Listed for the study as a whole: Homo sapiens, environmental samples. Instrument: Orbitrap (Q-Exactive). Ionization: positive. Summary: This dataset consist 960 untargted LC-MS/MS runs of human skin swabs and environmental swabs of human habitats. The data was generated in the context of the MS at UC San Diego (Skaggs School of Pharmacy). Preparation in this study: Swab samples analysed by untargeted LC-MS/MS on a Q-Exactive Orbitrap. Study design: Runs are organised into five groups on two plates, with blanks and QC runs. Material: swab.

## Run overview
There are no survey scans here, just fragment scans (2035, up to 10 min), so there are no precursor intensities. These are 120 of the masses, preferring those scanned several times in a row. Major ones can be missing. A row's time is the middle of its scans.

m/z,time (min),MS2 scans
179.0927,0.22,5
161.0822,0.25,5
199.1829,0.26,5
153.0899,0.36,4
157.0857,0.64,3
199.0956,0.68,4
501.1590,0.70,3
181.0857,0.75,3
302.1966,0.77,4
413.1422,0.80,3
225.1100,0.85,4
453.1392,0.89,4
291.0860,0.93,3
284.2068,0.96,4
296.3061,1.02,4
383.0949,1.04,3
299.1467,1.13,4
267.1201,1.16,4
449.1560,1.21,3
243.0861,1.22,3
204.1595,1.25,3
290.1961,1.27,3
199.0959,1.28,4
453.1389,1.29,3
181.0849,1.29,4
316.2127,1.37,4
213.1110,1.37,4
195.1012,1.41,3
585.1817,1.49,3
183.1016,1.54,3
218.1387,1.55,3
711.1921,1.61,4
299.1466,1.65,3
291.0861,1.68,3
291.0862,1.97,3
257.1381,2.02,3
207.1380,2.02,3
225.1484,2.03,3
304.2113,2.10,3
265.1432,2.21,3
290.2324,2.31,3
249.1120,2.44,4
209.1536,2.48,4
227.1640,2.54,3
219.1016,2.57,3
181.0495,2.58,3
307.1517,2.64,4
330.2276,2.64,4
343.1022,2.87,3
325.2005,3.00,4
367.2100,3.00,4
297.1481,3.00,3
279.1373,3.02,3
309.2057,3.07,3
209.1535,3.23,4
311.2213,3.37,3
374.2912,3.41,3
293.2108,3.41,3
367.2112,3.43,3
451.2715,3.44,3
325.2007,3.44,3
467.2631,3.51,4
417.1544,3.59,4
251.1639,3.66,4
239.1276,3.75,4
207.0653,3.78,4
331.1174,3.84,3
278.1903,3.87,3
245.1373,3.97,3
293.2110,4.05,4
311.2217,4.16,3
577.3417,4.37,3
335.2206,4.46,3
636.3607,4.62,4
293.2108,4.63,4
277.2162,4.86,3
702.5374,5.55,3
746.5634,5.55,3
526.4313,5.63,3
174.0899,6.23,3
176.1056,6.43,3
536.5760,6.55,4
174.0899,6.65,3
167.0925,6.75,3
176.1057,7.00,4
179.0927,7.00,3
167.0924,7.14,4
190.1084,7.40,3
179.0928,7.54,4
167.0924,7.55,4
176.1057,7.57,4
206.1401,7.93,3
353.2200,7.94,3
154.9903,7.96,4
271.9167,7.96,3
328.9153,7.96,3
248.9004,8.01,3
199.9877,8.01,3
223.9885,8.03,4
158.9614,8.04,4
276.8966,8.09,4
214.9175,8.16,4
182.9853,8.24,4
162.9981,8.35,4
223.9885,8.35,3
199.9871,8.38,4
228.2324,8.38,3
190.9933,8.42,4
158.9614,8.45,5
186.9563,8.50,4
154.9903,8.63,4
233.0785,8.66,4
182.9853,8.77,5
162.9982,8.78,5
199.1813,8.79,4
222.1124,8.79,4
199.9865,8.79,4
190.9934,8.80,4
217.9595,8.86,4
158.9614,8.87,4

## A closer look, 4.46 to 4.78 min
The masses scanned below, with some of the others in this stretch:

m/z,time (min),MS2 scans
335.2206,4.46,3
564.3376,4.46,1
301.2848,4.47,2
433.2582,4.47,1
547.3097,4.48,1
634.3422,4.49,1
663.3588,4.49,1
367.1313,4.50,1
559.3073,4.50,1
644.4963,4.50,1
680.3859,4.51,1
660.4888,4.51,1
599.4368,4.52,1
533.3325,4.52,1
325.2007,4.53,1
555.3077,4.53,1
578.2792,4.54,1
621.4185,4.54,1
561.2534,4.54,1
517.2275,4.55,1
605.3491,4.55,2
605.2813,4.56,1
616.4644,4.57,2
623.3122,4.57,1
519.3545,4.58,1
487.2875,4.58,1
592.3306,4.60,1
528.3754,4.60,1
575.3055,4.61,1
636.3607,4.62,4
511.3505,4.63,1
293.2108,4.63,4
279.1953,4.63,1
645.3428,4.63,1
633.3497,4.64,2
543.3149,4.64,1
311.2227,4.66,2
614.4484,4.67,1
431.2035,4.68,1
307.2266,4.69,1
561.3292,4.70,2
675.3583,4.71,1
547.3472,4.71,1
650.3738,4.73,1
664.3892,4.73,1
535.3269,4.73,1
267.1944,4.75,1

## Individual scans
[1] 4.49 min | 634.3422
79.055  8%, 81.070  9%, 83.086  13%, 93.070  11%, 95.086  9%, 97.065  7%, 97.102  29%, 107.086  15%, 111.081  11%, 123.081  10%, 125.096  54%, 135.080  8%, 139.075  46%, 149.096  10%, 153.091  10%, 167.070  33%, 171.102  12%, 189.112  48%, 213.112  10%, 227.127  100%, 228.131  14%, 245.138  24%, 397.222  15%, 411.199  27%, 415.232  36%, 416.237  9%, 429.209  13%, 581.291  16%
Ion formula probably C30H52NO13+. Estimated probability 0.69.
Peak assignments:
- 79.055: C6H7+
- 81.070: C6H9+
- 83.086: C6H11+
- 93.070: C7H9+
- 95.086: C7H11+
- 97.065: C6H9O+
- 97.102: C7H13+
- 107.086: C8H11+
- 111.081: C7H11O+
- 139.075: C8H11O2+
- 153.091: C9H13O2+
- 167.070: C9H11O3+
- 171.102: C9H15O3+
- 189.112: C9H17O4+
- 213.112: C11H17O4+
- 227.127: C12H19O4+
- 245.138: C12H21O5+
- 397.222: C21H33O7+
- 415.232: C21H35O8+

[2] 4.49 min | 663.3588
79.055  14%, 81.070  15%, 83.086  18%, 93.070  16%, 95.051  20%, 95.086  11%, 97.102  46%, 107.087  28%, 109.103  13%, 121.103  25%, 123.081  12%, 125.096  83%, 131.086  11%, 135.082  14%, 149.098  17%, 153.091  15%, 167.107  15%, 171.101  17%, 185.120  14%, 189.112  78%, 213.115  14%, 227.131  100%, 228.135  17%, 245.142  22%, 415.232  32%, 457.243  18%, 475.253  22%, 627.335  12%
Ion C32H55O14+, likely [M+H]+ of C32H54O14; structure open. Estimated probability 0.89.
Peak assignments:
- 79.055: C6H7+
- 81.070: C6H9+
- 83.086: C6H11+
- 93.070: C7H9+
- 95.086: C7H11+
- 97.102: C7H13+
- 131.086: C10H11+
- 153.091: C9H13O2+
- 167.107: C10H15O2+
- 171.101: C9H15O3+
- 189.112: C9H17O4+
- 415.232: C21H35O8+
- 457.243: C23H37O9+
- 475.253: C23H39O10+

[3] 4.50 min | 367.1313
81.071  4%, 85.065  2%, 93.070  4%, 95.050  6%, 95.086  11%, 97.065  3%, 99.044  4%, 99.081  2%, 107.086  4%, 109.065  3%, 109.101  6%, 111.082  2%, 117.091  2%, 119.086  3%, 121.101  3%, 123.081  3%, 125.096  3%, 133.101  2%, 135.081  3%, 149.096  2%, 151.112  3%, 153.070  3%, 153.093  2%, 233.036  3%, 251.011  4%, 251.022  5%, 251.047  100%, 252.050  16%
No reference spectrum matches. No formula scored well. Low-mass fragments fit 109.101 C8H13+, 95.086 C7H11+, 95.050 C6H7O+.

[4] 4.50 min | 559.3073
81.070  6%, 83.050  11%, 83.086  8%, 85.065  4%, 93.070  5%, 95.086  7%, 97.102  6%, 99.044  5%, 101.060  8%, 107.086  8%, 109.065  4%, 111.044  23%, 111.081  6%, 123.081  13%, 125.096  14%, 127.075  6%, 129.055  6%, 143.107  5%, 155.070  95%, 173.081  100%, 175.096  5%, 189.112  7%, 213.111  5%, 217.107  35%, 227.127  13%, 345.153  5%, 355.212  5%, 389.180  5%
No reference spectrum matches. Ranked ion formulas (unconfirmed): C23H47N2O13+ 0.31. Low-mass fragments fit 173.081 C8H13O4+, 155.070 C8H11O3+, 129.055 C6H9O3+, 127.075 C7H11O2+, 111.081 C7H11O+, 111.044 C6H7O2+, 107.086 C8H11+, 101.060 C5H9O2+, 99.044 C5H7O2+, 97.102 C7H13+, 95.086 C7H11+, 93.070 C7H9+, 83.086 C6H11+, 83.050 C5H7O+, 81.070 C6H9+.

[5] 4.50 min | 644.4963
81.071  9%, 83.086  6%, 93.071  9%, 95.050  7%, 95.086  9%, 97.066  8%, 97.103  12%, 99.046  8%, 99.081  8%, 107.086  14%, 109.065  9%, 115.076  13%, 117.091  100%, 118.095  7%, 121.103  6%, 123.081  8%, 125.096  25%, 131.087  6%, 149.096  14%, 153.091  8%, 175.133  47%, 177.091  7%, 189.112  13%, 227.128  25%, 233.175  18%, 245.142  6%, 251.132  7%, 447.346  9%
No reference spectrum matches. No formula scored well. Low-mass fragments fit 117.091 C6H13O2+, 115.076 C6H11O2+, 109.065 C7H9O+, 107.086 C8H11+, 99.081 C6H11O+, 95.086 C7H11+, 95.050 C6H7O+, 83.086 C6H11+.

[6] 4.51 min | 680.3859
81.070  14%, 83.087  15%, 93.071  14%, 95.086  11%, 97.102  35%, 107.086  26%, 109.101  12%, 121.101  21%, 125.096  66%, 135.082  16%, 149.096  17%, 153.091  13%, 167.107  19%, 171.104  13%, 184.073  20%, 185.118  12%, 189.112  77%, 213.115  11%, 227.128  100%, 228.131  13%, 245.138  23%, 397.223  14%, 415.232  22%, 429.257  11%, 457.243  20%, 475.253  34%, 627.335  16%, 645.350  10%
Elutes with scan 2, and the two masses fit one molecule, C32H54O14, as [M+H]+ there and [M+NH4]+ here. The ion is then C32H58NO14+.
Peak assignments:
- 81.070: C6H9+
- 95.086: C7H11+
- 97.102: C7H13+
- 107.086: C8H11+
- 109.101: C8H13+
- 153.091: C9H13O2+
- 167.107: C10H15O2+
- 171.104: C12H13N+•
- 185.118: C10H17O3+
- 189.112: C9H17O4+
- 213.115: C14H15NO+•
- 227.128: C12H19O4+
- 245.138: C12H21O5+
- 397.223: C21H33O7+
- 415.232: C21H35O8+
- 457.243: C23H37O9+
- 475.253: C23H39O10+
- 645.350: C32H53O13+

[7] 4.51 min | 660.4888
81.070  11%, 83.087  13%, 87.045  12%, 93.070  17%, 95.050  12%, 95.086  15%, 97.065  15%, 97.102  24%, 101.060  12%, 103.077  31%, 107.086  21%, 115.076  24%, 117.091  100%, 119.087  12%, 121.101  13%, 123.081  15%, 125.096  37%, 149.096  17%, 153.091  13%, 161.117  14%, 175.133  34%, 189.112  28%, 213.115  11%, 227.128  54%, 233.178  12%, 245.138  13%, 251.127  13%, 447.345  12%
Ion C32H70NO12+, likely [M+NH4]+ of C32H66O12; structure open. A better scan would help confirm this. Estimated probability 0.84.
Peak assignments:
- 81.070: C6H9+
- 87.045: C4H7O2+
- 93.070: C7H9+
- 95.050: C6H7O+
- 95.086: C7H11+
- 97.065: C6H9O+
- 97.102: C7H13+
- 101.060: C5H9O2+
- 107.086: C8H11+
- 115.076: C6H11O2+
- 117.091: C6H13O2+
- 153.091: C9H13O2+
- 161.117: C8H17O3+
- 175.133: C9H19O3+
- 189.112: C9H17O4+
- 213.115: C14H15NO+•
- 227.128: C12H19O4+
- 233.178: C15H23NO+•
- 245.138: C12H21O5+
Chance of each structure for C32H66O12 [M+NH4]+:
- CC(O)COC(C)COC(C)COC(C)COC(C)COC(C)COC(C)COC(C)COC(C)COC(C)COCCO (in silico) (0.07)
- CC(CO)OCC(C)OCC(C)OCC(C)OCC(C)OCC(C)OCC(C)OCC(C)OCC(C)OCC(C)OCCO (in silico) (0.05)
- CCOCC(O)COC(C)COC(C)COC(C)COC(C)COC(C)COC(C)COC(C)COC(C)COC(C)CO (0.03)
- other (0.85)

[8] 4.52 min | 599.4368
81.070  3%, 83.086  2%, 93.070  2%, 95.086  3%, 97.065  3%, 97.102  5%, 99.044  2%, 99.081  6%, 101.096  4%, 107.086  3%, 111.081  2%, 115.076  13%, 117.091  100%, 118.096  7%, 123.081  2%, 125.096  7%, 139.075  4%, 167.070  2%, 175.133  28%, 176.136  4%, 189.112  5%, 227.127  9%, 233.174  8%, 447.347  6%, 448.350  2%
PPG (10), CC(O)COC(C)COC(C)COC(C)COC(C)COC(C)COC(C)COC(C)COC(C)COC(C)CO or a close isomer (C30H62O11, [M+H]+). Estimated probability 0.93. Likely class: Organooxygen compounds.
Peak assignments:
- 97.102: C7H13+
- 99.081: C6H11O+
- 115.076: C6H11O2+
- 117.091: C6H13O2+
- 175.133: C9H19O3+
- 189.112: C9H17O4+
- 227.127: C12H19O4+
- 233.174: C12H25O4+
Chance of each structure for C30H62O11 [M+H]+:
- PPG (10), CC(O)COC(C)COC(C)COC(C)COC(C)COC(C)COC(C)COC(C)COC(C)COC(C)CO (0.49)
- CC(O)COC(C)COC(C)COC(C)COC(C)COCC(C)OCC(C)OCC(C)OCC(C)OCC(C)O (0.09)
- other (0.42)

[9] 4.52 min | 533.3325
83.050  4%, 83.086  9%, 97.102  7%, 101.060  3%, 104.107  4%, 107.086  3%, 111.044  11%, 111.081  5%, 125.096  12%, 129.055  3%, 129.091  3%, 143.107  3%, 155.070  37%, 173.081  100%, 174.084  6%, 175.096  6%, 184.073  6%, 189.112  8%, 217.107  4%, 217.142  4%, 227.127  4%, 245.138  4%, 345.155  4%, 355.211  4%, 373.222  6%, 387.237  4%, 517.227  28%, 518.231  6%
Ion formula probably C27H49O10+.
Peak assignments:
- 83.086: C6H11+
- 97.102: C7H13+
- 111.044: C6H7O2+
- 111.081: C7H11O+
- 155.070: C8H11O3+
- 173.081: C8H13O4+
- 175.096: C8H15O4+
- 189.112: C9H17O4+
- 217.107: C10H17O5+
- 245.138: C12H21O5+
- 373.222: C19H33O7+
- 387.237: C20H35O7+

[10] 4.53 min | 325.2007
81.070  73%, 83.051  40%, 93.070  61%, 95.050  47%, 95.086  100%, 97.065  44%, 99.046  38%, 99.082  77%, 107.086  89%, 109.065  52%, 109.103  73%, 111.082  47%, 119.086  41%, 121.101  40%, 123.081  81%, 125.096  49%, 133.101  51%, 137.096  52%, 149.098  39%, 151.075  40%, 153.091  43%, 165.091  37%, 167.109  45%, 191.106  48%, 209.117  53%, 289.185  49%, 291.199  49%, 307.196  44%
Tentatively the lipid FA 18:4;O3 (C18H28O5, [M+H]+). Estimated probability 0.51.
Peak assignments:
- 81.070: C6H9+
- 93.070: C7H9+
- 95.050: C6H7O+
- 95.086: C7H11+
- 97.065: C6H9O+
- 107.086: C8H11+
- 109.065: C7H9O+
- 119.086: C9H11+
- 133.101: C10H13+
- 137.096: C9H13O+
- 151.075: C9H11O2+
- 153.091: C9H13O2+
- 165.091: C10H13O2+
- 191.106: C12H15O2+
- 209.117: C12H17O3+

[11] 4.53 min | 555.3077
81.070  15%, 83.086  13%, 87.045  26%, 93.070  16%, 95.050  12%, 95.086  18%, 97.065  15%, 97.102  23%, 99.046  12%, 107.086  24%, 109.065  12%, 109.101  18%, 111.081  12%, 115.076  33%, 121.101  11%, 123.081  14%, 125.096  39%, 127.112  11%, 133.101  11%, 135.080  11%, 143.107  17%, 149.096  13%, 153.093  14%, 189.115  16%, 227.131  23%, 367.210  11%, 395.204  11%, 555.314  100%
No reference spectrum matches. No formula scored well. Low-mass fragments fit 143.107 C8H15O2+, 133.101 C10H13+, 127.112 C8H15O+, 115.076 C6H11O2+, 111.081 C7H11O+, 109.101 C8H13+, 109.065 C7H9O+, 107.086 C8H11+, 97.102 C7H13+, 97.065 C6H9O+, 95.086 C7H11+, 95.050 C6H7O+, 93.070 C7H9+, 87.045 C4H7O2+, 83.086 C6H11+, 81.070 C6H9+.

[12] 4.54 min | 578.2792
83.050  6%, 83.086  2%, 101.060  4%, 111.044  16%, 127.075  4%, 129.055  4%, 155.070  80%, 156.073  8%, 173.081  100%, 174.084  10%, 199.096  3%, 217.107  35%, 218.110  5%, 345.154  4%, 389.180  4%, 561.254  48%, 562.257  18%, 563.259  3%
Ion C26H44NO13+, likely [M+NH4]+ of C26H40O13; structure open. Estimated probability 0.95. Likely class: Carboxylic acids and derivatives.
Peak assignments:
- 83.050: C5H7O+
- 101.060: C5H9O2+
- 111.044: C6H7O2+
- 129.055: C6H9O3+
- 155.070: C8H11O3+
- 173.081: C8H13O4+
- 217.107: C10H17O5+
- 345.154: C16H25O8+
- 389.180: C18H29O9+
- 561.254: C26H41O13+

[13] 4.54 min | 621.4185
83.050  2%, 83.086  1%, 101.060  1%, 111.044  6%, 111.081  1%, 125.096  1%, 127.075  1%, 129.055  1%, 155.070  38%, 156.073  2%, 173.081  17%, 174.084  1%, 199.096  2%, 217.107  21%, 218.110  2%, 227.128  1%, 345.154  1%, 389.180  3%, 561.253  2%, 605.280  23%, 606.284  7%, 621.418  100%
Elutes with scan 8, and the two masses fit one molecule, C30H62O11, as [M+H]+ there and [M+Na]+ here. PPG (10), CC(O)COC(C)COC(C)COC(C)COC(C)COC(C)COC(C)COC(C)COC(C)COC(C)CO or a close isomer (C30H62O11, [M+Na]+). Estimated probability 0.91. Likely class: Organooxygen compounds. This ion alone may not settle the call.
Peak assignments:
- 83.050: C5H7O+
- 111.044: C6H7O2+
- 155.070: C8H11O3+
- 173.081: C8H13O4+
- 199.096: C10H15O4+
- 217.107: C10H17O5+
- 621.418: precursor

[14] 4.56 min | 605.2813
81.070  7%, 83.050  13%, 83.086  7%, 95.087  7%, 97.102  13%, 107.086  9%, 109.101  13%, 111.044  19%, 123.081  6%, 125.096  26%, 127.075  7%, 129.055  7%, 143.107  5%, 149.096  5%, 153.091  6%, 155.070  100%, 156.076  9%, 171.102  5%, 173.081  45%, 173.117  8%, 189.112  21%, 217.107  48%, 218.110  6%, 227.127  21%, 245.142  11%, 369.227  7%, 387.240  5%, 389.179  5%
Ion formula probably C28H45O14+. A better scan would help confirm this. Estimated probability 0.72.
Peak assignments:
- 81.070: C6H9+
- 83.050: C5H7O+
- 83.086: C6H11+
- 97.102: C7H13+
- 107.086: C8H11+
- 109.101: C8H13+
- 111.044: C6H7O2+
- 127.075: C7H11O2+
- 129.055: C6H9O3+
- 143.107: C8H15O2+
- 153.091: C9H13O2+
- 155.070: C8H11O3+
- 171.102: C9H15O3+
- 173.081: C8H13O4+
- 173.117: C9H17O3+
- 189.112: C9H17O4+
- 217.107: C10H17O5+
- 227.127: C12H19O4+
- 369.227: C20H33O6+
- 389.179: C18H29O9+

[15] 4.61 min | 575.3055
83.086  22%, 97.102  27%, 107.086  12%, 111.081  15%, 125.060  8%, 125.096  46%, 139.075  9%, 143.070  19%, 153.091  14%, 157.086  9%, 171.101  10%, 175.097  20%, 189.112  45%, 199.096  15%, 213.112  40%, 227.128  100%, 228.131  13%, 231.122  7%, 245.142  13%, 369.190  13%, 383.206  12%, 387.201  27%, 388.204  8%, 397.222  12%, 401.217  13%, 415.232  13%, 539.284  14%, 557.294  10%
The ion is C28H47O12+. Estimated probability 1.00. Likely class: Glycerolipids.
Peak assignments:
- 83.086: C6H11+
- 97.102: C7H13+
- 107.086: C8H11+
- 111.081: C7H11O+
- 125.060: C7H9O2+
- 139.075: C8H11O2+
- 143.070: C7H11O3+
- 153.091: C9H13O2+
- 157.086: C8H13O3+
- 171.101: C9H15O3+
- 175.097: C8H15O4+
- 189.112: C9H17O4+
- 199.096: C10H15O4+
- 213.112: C11H17O4+
- 227.128: C12H19O4+
- 231.122: C11H19O5+
- 369.190: C19H29O7+
- 383.206: C20H31O7+
- 387.201: C19H31O8+
- 397.222: C21H33O7+
- 401.217: C20H33O8+
- 415.232: C21H35O8+
- 539.284: C28H43O10+
- 557.294: C28H45O11+

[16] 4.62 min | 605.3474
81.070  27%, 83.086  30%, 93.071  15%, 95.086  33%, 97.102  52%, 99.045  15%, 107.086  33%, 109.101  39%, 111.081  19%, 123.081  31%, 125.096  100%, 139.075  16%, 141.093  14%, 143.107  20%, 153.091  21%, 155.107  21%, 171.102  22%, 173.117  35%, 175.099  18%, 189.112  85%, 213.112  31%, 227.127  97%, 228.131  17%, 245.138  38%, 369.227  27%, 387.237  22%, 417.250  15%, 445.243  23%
Best formula C37H48O7 as [M+H]+; not identified further.
Peak assignments:
- 81.070: C6H9+
- 83.086: C6H11+
- 95.086: C7H11+
- 97.102: C7H13+
- 99.045: C5H7O2+
- 107.086: C8H11+
- 109.101: C8H13+
- 111.081: C7H11O+
- 139.075: C8H11O2+
- 143.107: C8H15O2+
- 153.091: C9H13O2+
- 155.107: C9H15O2+
- 171.102: C9H15O3+
- 173.117: C9H17O3+
- 189.112: C9H17O4+
- 213.112: C11H17O4+
- 227.127: C12H19O4+
- 245.138: C12H21O5+
- 369.227: C20H33O6+
- 387.237: C20H35O7+

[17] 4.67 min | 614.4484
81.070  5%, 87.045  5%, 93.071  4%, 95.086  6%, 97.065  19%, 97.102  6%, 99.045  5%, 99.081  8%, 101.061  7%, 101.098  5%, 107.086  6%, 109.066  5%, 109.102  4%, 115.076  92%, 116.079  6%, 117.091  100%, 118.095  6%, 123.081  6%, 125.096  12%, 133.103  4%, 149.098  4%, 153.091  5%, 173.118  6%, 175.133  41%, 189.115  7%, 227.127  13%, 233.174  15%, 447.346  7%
Ion C30H64NO11+, likely [M+NH4]+ of C30H60O11; structure open. Estimated probability 0.91. Likely class: Organooxygen compounds.
Peak assignments:
- 81.070: C6H9+
- 87.045: C4H7O2+
- 95.086: C7H11+
- 97.065: C6H9O+
- 97.102: C7H13+
- 99.045: C5H7O2+
- 99.081: C6H11O+
- 107.086: C8H11+
- 109.102: C8H13+
- 115.076: C6H11O2+
- 117.091: C6H13O2+
- 153.091: C9H13O2+
- 173.118: C9H17O3+
- 175.133: C9H19O3+
- 227.127: C12H19O4+
- 233.174: C12H25O4+
Chance of each structure for C30H60O11 [M+NH4]+:
- CC(O)COC(C)COC(C)COC(C)COC(C)COC(C)COC(C)COC(C)COC(C)COCC1CO1 (in silico) (0.14)
- CC(CO)OCC(C)OCC(C)OCC(C)OCC(C)OCC(C)OCC(C)OCC(C)OCC(C)OCC1CO1 (in silico) (0.03)
- other (0.83)

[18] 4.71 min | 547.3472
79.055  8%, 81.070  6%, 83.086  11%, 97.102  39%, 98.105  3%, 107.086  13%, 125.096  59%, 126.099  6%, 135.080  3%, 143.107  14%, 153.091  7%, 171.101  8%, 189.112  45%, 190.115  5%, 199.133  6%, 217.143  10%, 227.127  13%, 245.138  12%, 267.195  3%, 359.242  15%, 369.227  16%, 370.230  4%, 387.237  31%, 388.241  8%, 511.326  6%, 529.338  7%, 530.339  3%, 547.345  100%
Ion C28H51O10+, likely [M+H]+ of C28H50O10; structure open. Estimated probability 0.85.
Peak assignments:
- 79.055: C6H7+
- 81.070: C6H9+
- 83.086: C6H11+
- 97.102: C7H13+
- 107.086: C8H11+
- 143.107: C8H15O2+
- 153.091: C9H13O2+
- 171.101: C9H15O3+
- 189.112: C9H17O4+
- 199.133: C11H19O3+
- 217.143: C11H21O4+
- 227.127: C12H19O4+
- 245.138: C12H21O5+
- 267.195: C16H27O3+
- 359.242: C19H35O6+
- 369.227: C20H33O6+
- 387.237: C20H35O7+
- 511.326: C28H47O8+
- 529.338: C28H49O9+
- 547.345: precursor

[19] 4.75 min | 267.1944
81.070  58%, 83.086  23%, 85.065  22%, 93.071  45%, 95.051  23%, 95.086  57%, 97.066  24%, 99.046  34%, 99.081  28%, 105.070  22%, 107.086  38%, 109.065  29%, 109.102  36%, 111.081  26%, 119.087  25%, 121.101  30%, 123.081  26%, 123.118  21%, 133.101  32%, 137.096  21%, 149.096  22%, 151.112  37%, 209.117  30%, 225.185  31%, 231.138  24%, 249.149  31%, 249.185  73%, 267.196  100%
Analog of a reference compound (CC1=C(CCC(C)CC(=O)O)C2(C)CCCC(C)(C)C2C(=O)C1); mass difference -54.0470, -C4H6. Likely C16H26O3, observed as [M+H]+. Treat the relationship as a lead only.
Peak assignments:
- 81.070: C6H9+
- 83.086: C6H11+
- 85.065: C5H9O+
- 95.086: C7H11+
- 105.070: C8H9+
- 107.086: C8H11+
- 109.065: C7H9O+
- 109.102: C8H13+
- 111.081: C7H11O+
- 133.101: C10H13+
- 137.096: C9H13O+
- 151.112: C10H15O+
- 249.185: C16H25O2+
- 267.196: precursor

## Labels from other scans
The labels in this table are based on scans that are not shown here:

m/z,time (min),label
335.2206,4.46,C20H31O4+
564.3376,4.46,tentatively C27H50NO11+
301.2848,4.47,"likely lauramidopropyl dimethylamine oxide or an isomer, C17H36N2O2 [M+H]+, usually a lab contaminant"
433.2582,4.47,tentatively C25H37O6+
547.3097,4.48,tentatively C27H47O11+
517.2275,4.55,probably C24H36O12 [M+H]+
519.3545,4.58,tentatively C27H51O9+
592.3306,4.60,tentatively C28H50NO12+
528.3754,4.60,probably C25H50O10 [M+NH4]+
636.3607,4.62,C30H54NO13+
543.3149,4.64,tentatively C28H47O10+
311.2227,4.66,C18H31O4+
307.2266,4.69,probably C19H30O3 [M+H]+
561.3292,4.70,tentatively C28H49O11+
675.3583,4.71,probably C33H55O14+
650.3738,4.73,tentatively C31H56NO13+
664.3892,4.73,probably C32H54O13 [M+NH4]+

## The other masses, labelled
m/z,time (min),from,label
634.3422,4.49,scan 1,tentatively C30H52NO13+
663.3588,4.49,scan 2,probably C32H54O14 [M+H]+
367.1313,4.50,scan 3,no label
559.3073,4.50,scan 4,no label
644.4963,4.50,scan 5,no label
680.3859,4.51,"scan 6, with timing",probably [M+NH4]+ of the molecule that gives 663.3588 (C32H54O14)
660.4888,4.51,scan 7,probably C32H66O12 [M+NH4]+
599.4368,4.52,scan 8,"PPG (10) or an isomer, C30H62O11 [M+H]+, usually a lab contaminant"
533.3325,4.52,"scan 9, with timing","tentatively C27H49O10+, though it may just be [M+Na]+ of the molecule that gives 528.3754 (C25H50O10)"
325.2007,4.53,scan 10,"tentatively FA 18:4;O3, C18H28O5 [M+H]+"
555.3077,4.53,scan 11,no label
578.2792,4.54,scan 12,probably C26H40O13 [M+NH4]+
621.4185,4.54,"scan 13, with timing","probably [M+Na]+ of the molecule that gives 599.4368 (PPG (10) or an isomer), usually a lab contaminant"
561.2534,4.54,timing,probably [M+H]+ of the molecule that gives 578.2792 (C26H40O13)
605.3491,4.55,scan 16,probably C37H48O7 [M+H]+
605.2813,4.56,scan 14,tentatively C28H45O14+
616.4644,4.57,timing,"probably [M+NH4]+ of the molecule that gives 599.4368 (PPG (10) or an isomer), usually a lab contaminant"
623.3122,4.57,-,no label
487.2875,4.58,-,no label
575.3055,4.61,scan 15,C28H47O12+
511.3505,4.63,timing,probably [M+H]+ of the molecule that gives 528.3754 (C25H50O10)
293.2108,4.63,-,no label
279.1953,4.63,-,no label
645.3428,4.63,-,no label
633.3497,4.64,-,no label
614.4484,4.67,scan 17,probably C30H60O11 [M+NH4]+
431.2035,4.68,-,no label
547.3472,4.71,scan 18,probably C28H50O10 [M+H]+
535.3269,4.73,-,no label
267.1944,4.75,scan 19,probably C16H26O3 [M+H]+

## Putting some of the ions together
- At 4.49 min, 2 masses probably come from one molecule, C32H54O14: 663.3588 [M+H]+ and 680.3859 [M+NH4]+.
- At 4.52 min, 3 masses probably come from one molecule, PPG (10) or an isomer (C30H62O11), usually a lab contaminant: 599.4368 [M+H]+, 621.4185 [M+Na]+ and 616.4644 [M+NH4]+.
- At 4.54 min, 2 masses probably come from one molecule, C26H40O13: 578.2792 [M+NH4]+ and 561.2534 [M+H]+.
- At 4.60 min, 2 masses probably come from one molecule, C25H50O10: 528.3754 [M+NH4]+ and 511.3505 [M+H]+.